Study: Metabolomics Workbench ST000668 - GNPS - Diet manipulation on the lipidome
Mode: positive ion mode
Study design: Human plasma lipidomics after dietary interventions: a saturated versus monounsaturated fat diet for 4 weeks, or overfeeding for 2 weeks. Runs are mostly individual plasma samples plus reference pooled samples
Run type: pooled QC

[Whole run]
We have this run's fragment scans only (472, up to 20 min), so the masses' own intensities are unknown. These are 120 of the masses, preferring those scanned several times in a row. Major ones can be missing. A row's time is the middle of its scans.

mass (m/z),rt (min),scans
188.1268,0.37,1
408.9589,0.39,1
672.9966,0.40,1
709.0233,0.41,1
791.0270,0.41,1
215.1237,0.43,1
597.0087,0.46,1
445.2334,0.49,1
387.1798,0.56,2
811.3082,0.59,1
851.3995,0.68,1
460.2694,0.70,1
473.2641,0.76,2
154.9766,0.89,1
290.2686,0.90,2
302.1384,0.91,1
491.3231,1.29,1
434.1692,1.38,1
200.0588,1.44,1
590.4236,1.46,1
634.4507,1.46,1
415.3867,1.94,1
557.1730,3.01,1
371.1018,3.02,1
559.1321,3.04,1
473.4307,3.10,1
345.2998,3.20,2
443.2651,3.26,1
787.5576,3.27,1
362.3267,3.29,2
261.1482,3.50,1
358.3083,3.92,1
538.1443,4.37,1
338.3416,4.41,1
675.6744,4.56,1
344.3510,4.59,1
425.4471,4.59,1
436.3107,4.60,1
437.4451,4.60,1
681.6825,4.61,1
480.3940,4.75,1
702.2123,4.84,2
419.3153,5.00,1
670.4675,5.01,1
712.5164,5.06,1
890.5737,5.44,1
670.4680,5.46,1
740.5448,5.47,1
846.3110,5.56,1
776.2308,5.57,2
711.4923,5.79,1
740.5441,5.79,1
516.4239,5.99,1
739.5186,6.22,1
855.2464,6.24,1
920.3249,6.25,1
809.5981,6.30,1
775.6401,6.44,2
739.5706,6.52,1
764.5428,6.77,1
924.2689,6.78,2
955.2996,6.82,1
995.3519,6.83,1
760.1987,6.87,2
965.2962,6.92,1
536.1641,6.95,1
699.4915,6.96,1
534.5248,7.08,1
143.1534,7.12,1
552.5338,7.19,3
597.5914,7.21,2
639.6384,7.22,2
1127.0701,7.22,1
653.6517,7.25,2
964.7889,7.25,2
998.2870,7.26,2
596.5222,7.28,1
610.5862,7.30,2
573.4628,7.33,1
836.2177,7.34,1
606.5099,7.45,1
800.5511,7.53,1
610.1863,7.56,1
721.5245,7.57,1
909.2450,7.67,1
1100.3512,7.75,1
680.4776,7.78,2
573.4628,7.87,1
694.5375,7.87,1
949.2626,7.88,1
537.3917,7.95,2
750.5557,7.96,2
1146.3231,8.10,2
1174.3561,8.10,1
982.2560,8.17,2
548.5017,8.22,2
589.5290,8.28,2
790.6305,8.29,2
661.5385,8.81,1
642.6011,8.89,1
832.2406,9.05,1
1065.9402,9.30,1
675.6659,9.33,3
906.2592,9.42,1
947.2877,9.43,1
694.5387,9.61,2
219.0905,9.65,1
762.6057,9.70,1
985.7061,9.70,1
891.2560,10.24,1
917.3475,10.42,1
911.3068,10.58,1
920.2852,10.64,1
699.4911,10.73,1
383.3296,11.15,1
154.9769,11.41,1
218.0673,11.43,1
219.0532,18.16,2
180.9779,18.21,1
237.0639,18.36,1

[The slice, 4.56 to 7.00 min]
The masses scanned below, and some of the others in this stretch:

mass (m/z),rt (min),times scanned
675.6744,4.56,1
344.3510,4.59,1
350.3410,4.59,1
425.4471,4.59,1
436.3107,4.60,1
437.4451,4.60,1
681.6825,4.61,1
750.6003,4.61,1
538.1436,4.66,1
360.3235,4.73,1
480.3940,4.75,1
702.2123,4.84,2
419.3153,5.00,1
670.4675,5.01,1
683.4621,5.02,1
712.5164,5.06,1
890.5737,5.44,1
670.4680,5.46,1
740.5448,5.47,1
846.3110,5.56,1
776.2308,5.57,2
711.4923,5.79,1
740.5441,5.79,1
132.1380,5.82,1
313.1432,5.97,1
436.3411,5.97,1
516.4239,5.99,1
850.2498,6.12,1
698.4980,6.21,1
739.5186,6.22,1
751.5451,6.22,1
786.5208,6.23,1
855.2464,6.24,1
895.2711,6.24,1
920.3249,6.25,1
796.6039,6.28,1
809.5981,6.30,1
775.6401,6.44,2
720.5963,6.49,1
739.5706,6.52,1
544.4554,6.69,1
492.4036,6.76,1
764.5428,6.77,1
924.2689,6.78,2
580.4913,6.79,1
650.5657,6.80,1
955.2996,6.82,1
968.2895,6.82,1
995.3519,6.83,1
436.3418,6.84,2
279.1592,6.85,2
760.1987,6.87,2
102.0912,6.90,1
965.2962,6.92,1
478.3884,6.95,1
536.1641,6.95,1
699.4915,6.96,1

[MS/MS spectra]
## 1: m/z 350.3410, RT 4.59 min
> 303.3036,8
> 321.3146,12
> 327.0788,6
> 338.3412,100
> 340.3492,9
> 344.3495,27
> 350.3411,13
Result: Tentative formulas, best first: C23H44NO+, score 0.74. The first would be C23H43NO as [M+H]+. Assuming C23H44NO+: assigned ions: 321.3146 C22H41O+, 303.3036 C22H39+.

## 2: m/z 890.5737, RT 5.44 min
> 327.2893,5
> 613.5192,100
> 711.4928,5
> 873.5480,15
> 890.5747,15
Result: Likely formula C46H81O13P ([M+NH4]+, ion C46H85NO13P+). Likely class: Glycerophospholipids.
Fragment ions:
- 890.5747 C46H85NO13P+ (precursor)
- 873.5480 C46H82O13P+ (loss of NH3)
- 613.5192 C40H69O4+
- 327.2893 C20H39O3+

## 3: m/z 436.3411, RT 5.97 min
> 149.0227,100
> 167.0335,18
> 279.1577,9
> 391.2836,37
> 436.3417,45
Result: Ion formula probably C26H46NO4+. This spectrum alone may not be enough to confirm it.
Fragment ions:
- 436.3417 C26H46NO4+ (precursor)
- 391.2836 C24H39O4+ (loss of C2H7N)
- 279.1577 C16H23O4+
- 167.0335 C8H7O4+
- 149.0227 C8H5O3+

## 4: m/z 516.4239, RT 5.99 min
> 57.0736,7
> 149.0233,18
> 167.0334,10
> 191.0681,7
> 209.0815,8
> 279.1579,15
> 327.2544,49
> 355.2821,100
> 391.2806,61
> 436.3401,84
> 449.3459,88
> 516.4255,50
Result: Ion formula probably C29H58NO6+.
Fragment ions:
- 516.4255 C29H58NO6+ (precursor)
- 436.3401 C26H46NO4+
- 355.2821 C21H39O4+
- 327.2544 C19H35O4+
- 279.1579 C16H23O4+
- 209.0815 C11H13O4+
- 167.0334 C8H7O4+
- 149.0233 C8H5O3+

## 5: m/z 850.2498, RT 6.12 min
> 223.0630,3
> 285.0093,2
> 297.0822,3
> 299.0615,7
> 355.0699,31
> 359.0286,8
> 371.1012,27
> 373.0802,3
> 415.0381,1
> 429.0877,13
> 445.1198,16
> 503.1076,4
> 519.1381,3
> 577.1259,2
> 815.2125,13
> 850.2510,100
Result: Reads as siloxane background ion.

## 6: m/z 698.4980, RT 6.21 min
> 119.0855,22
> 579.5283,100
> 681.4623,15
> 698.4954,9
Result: Ion formula probably C42H68NO7+. A better scan would help confirm this. Much of the strong signal is not assigned to this ion.

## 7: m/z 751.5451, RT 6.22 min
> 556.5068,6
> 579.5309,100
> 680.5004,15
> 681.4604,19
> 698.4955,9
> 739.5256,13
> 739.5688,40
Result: Ion formula probably C40H80O10P+. A better scan would help confirm this.
Fragment ions:
- 579.5309 C37H71O4+

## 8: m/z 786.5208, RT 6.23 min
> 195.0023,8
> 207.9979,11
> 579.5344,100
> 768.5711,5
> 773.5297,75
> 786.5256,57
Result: A weak lead: PS 34:0, C40H78NO10P, [M+Na]+. Another ion of the same compound would help confirm this.
Fragment ions:
- 786.5256 C40H78NNaO10P+ (precursor)
- 207.9979 C3H8NNaO6P+
- 195.0023 C3H9NaO6P+

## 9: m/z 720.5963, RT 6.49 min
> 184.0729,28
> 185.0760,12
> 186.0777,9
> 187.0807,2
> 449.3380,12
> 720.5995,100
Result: Tentative formulas, best first: C39H83N3O6P+, score 0.24.

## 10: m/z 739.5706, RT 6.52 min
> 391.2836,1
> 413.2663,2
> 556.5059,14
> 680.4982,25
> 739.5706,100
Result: Likely formula C40H81N2O6P ([M+Na]+, ion C40H81N2NaO6P+). Likely class: Sphingolipids.
Fragment ions:
- 739.5706 C40H81N2NaO6P+ (precursor)
- 680.4982 C37H72NNaO6P+ (loss of C3H9N)

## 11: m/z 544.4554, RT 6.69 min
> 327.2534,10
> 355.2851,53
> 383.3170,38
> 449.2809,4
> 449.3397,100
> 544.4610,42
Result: Composition C31H62NO6+; not identified further.

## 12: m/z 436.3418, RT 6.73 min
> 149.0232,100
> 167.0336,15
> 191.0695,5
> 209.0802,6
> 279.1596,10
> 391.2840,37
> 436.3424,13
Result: Likely formula C26H42O4 ([M+NH4]+, ion C26H46NO4+). A better scan would help confirm this.
Fragment ions:
- 436.3424 C26H46NO4+ (precursor)
- 391.2840 C24H39O4+ (loss of C2H7N)
- 279.1596 C16H23O4+
- 209.0802 C11H13O4+
- 191.0695 C11H11O3+
- 167.0336 C8H7O4+
- 149.0232 C8H5O3+

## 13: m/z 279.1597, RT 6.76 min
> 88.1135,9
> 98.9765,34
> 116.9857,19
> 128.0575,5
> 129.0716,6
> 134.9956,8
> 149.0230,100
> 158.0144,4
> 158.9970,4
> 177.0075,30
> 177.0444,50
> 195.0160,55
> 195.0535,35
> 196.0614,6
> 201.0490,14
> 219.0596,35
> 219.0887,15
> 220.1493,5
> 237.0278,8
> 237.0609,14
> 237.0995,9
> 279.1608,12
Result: Likely formula C16H22O4 ([M+H]+, ion C16H23O4+). Much of the strong signal is not assigned to this ion.

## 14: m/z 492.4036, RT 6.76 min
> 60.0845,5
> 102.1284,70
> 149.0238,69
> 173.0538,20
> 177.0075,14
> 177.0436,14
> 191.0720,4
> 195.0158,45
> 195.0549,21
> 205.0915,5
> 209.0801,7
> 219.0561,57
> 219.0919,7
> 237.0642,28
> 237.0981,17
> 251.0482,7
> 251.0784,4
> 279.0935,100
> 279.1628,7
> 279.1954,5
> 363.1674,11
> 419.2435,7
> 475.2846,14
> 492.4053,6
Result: Ion formula probably C30H54NO4+. A better scan would help confirm this. Much of the strong signal is not assigned to this ion.

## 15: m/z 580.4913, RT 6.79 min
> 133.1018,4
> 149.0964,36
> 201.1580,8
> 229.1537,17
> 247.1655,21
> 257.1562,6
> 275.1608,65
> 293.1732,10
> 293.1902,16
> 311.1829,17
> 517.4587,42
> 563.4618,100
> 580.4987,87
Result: Tentative formulas, best first: C33H67NNaO5+, score 0.17. Mass differences fit NH3 to 563.4618.

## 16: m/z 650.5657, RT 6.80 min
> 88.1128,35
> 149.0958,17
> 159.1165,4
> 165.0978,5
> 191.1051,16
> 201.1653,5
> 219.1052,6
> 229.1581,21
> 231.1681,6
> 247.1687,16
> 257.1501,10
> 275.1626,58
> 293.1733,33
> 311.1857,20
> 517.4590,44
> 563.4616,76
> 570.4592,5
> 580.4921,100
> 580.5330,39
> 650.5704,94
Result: Ion formula probably C40H76NO5+.
Fragment ions:
- 650.5704 C40H76NO5+ (precursor)
- 580.5330 C36H70NO4+ (loss of C4H6O)
- 580.4921 C35H66NO5+ (loss of C5H10)
- 517.4590 C34H61O3+
- 311.1857 C17H27O5+
- 293.1733 C17H25O4+
- 275.1626 C17H23O3+
- 247.1687 C16H23O2+
- 229.1581 C16H21O+
- 191.1051 C12H15O2+
- 159.1165 C12H15+
- 149.0958 C10H13O+
- 88.1128 C5H14N+

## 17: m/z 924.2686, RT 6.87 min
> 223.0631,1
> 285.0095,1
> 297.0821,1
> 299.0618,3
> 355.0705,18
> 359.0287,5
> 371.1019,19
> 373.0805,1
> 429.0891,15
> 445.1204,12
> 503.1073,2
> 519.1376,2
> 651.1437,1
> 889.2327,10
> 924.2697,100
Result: Reads as siloxane background ion.

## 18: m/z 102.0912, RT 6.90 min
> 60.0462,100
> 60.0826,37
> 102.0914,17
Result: Ion formula probably C5H12NO+. Much of the strong signal is not assigned to this ion.

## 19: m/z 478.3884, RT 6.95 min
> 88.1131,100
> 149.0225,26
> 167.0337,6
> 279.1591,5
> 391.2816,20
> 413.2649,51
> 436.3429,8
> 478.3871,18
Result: Ion formula probably C29H52NO4+. This spectrum alone may not be enough to confirm it.
Fragment ions:
- 478.3871 C29H52NO4+ (precursor)
- 436.3429 C26H46NO4+ (loss of C3H6)
- 391.2816 C24H39O4+ (loss of C5H13N)
- 279.1591 C16H23O4+
- 167.0337 C8H7O4+
- 149.0225 C8H5O3+
- 88.1131 C5H14N+

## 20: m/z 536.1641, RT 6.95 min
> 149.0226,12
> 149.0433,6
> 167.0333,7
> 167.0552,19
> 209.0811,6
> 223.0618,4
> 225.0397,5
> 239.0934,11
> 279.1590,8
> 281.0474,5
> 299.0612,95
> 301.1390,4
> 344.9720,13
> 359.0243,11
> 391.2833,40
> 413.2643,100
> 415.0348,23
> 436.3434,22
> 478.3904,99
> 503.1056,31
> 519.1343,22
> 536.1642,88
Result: Reads as siloxane background ion. A better scan would help confirm this.

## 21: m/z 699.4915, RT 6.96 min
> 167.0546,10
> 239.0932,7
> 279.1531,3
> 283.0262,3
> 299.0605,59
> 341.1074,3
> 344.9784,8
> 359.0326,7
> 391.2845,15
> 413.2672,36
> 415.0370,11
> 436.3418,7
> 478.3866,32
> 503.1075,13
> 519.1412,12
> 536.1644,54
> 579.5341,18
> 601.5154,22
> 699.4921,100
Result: Ion formula probably C37H73NaO8P+.

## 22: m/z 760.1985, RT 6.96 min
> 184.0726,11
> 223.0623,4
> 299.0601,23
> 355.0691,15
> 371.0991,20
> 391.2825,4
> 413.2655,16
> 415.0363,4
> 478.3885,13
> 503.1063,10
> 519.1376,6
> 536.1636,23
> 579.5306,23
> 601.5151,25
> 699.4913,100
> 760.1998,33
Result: Reads as siloxane background ion. A better scan would help confirm this.

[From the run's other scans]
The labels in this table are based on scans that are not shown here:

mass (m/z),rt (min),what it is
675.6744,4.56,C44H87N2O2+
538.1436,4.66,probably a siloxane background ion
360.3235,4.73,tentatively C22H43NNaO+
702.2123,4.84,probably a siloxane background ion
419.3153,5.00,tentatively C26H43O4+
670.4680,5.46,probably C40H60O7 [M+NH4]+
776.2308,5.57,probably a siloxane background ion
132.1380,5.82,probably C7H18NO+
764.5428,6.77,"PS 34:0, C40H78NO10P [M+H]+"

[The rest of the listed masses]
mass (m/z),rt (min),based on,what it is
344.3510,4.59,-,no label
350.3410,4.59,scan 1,no label
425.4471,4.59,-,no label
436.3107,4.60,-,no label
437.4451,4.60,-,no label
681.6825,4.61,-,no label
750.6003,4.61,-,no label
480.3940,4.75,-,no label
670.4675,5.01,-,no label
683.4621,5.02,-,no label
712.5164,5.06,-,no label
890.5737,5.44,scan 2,probably C46H81O13P [M+NH4]+
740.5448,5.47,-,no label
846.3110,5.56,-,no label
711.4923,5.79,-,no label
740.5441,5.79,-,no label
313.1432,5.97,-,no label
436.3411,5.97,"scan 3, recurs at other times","tentatively C26H46NO4+ (perhaps background, or a peak's tail)"
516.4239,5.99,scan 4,tentatively C29H58NO6+
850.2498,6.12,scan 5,probably a siloxane background ion
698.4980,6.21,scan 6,tentatively C42H68NO7+ (the spectrum may be mixed)
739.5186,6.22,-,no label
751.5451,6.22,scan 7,tentatively C40H80O10P+
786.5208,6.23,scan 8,"tentatively PS 34:0, C40H78NO10P [M+Na]+"
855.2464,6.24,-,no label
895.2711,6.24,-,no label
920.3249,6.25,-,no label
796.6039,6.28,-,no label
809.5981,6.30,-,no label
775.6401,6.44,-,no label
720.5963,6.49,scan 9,no label
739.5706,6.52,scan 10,probably C40H81N2O6P [M+Na]+
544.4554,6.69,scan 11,probably C31H62NO6+
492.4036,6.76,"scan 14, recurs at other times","tentatively C30H54NO4+ (the spectrum may be mixed) (perhaps background, or a peak's tail)"
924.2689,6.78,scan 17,probably a siloxane background ion
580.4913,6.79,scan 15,no label
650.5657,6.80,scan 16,tentatively C40H76NO5+
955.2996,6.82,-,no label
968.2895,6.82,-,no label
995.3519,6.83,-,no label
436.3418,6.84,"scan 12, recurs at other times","probably C26H42O4 [M+NH4]+ (perhaps background, or a peak's tail)"
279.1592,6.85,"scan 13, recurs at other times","probably C16H22O4 [M+H]+ (the spectrum may be mixed) (perhaps background, or a peak's tail)"
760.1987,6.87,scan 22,probably a siloxane background ion
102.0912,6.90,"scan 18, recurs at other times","tentatively C5H12NO+ (the spectrum may be mixed) (perhaps background, or a peak's tail)"
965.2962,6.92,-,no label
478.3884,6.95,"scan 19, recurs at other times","tentatively C29H52NO4+ (perhaps background, or a peak's tail)"
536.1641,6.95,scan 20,probably a siloxane background ion
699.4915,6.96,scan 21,tentatively C37H73NaO8P+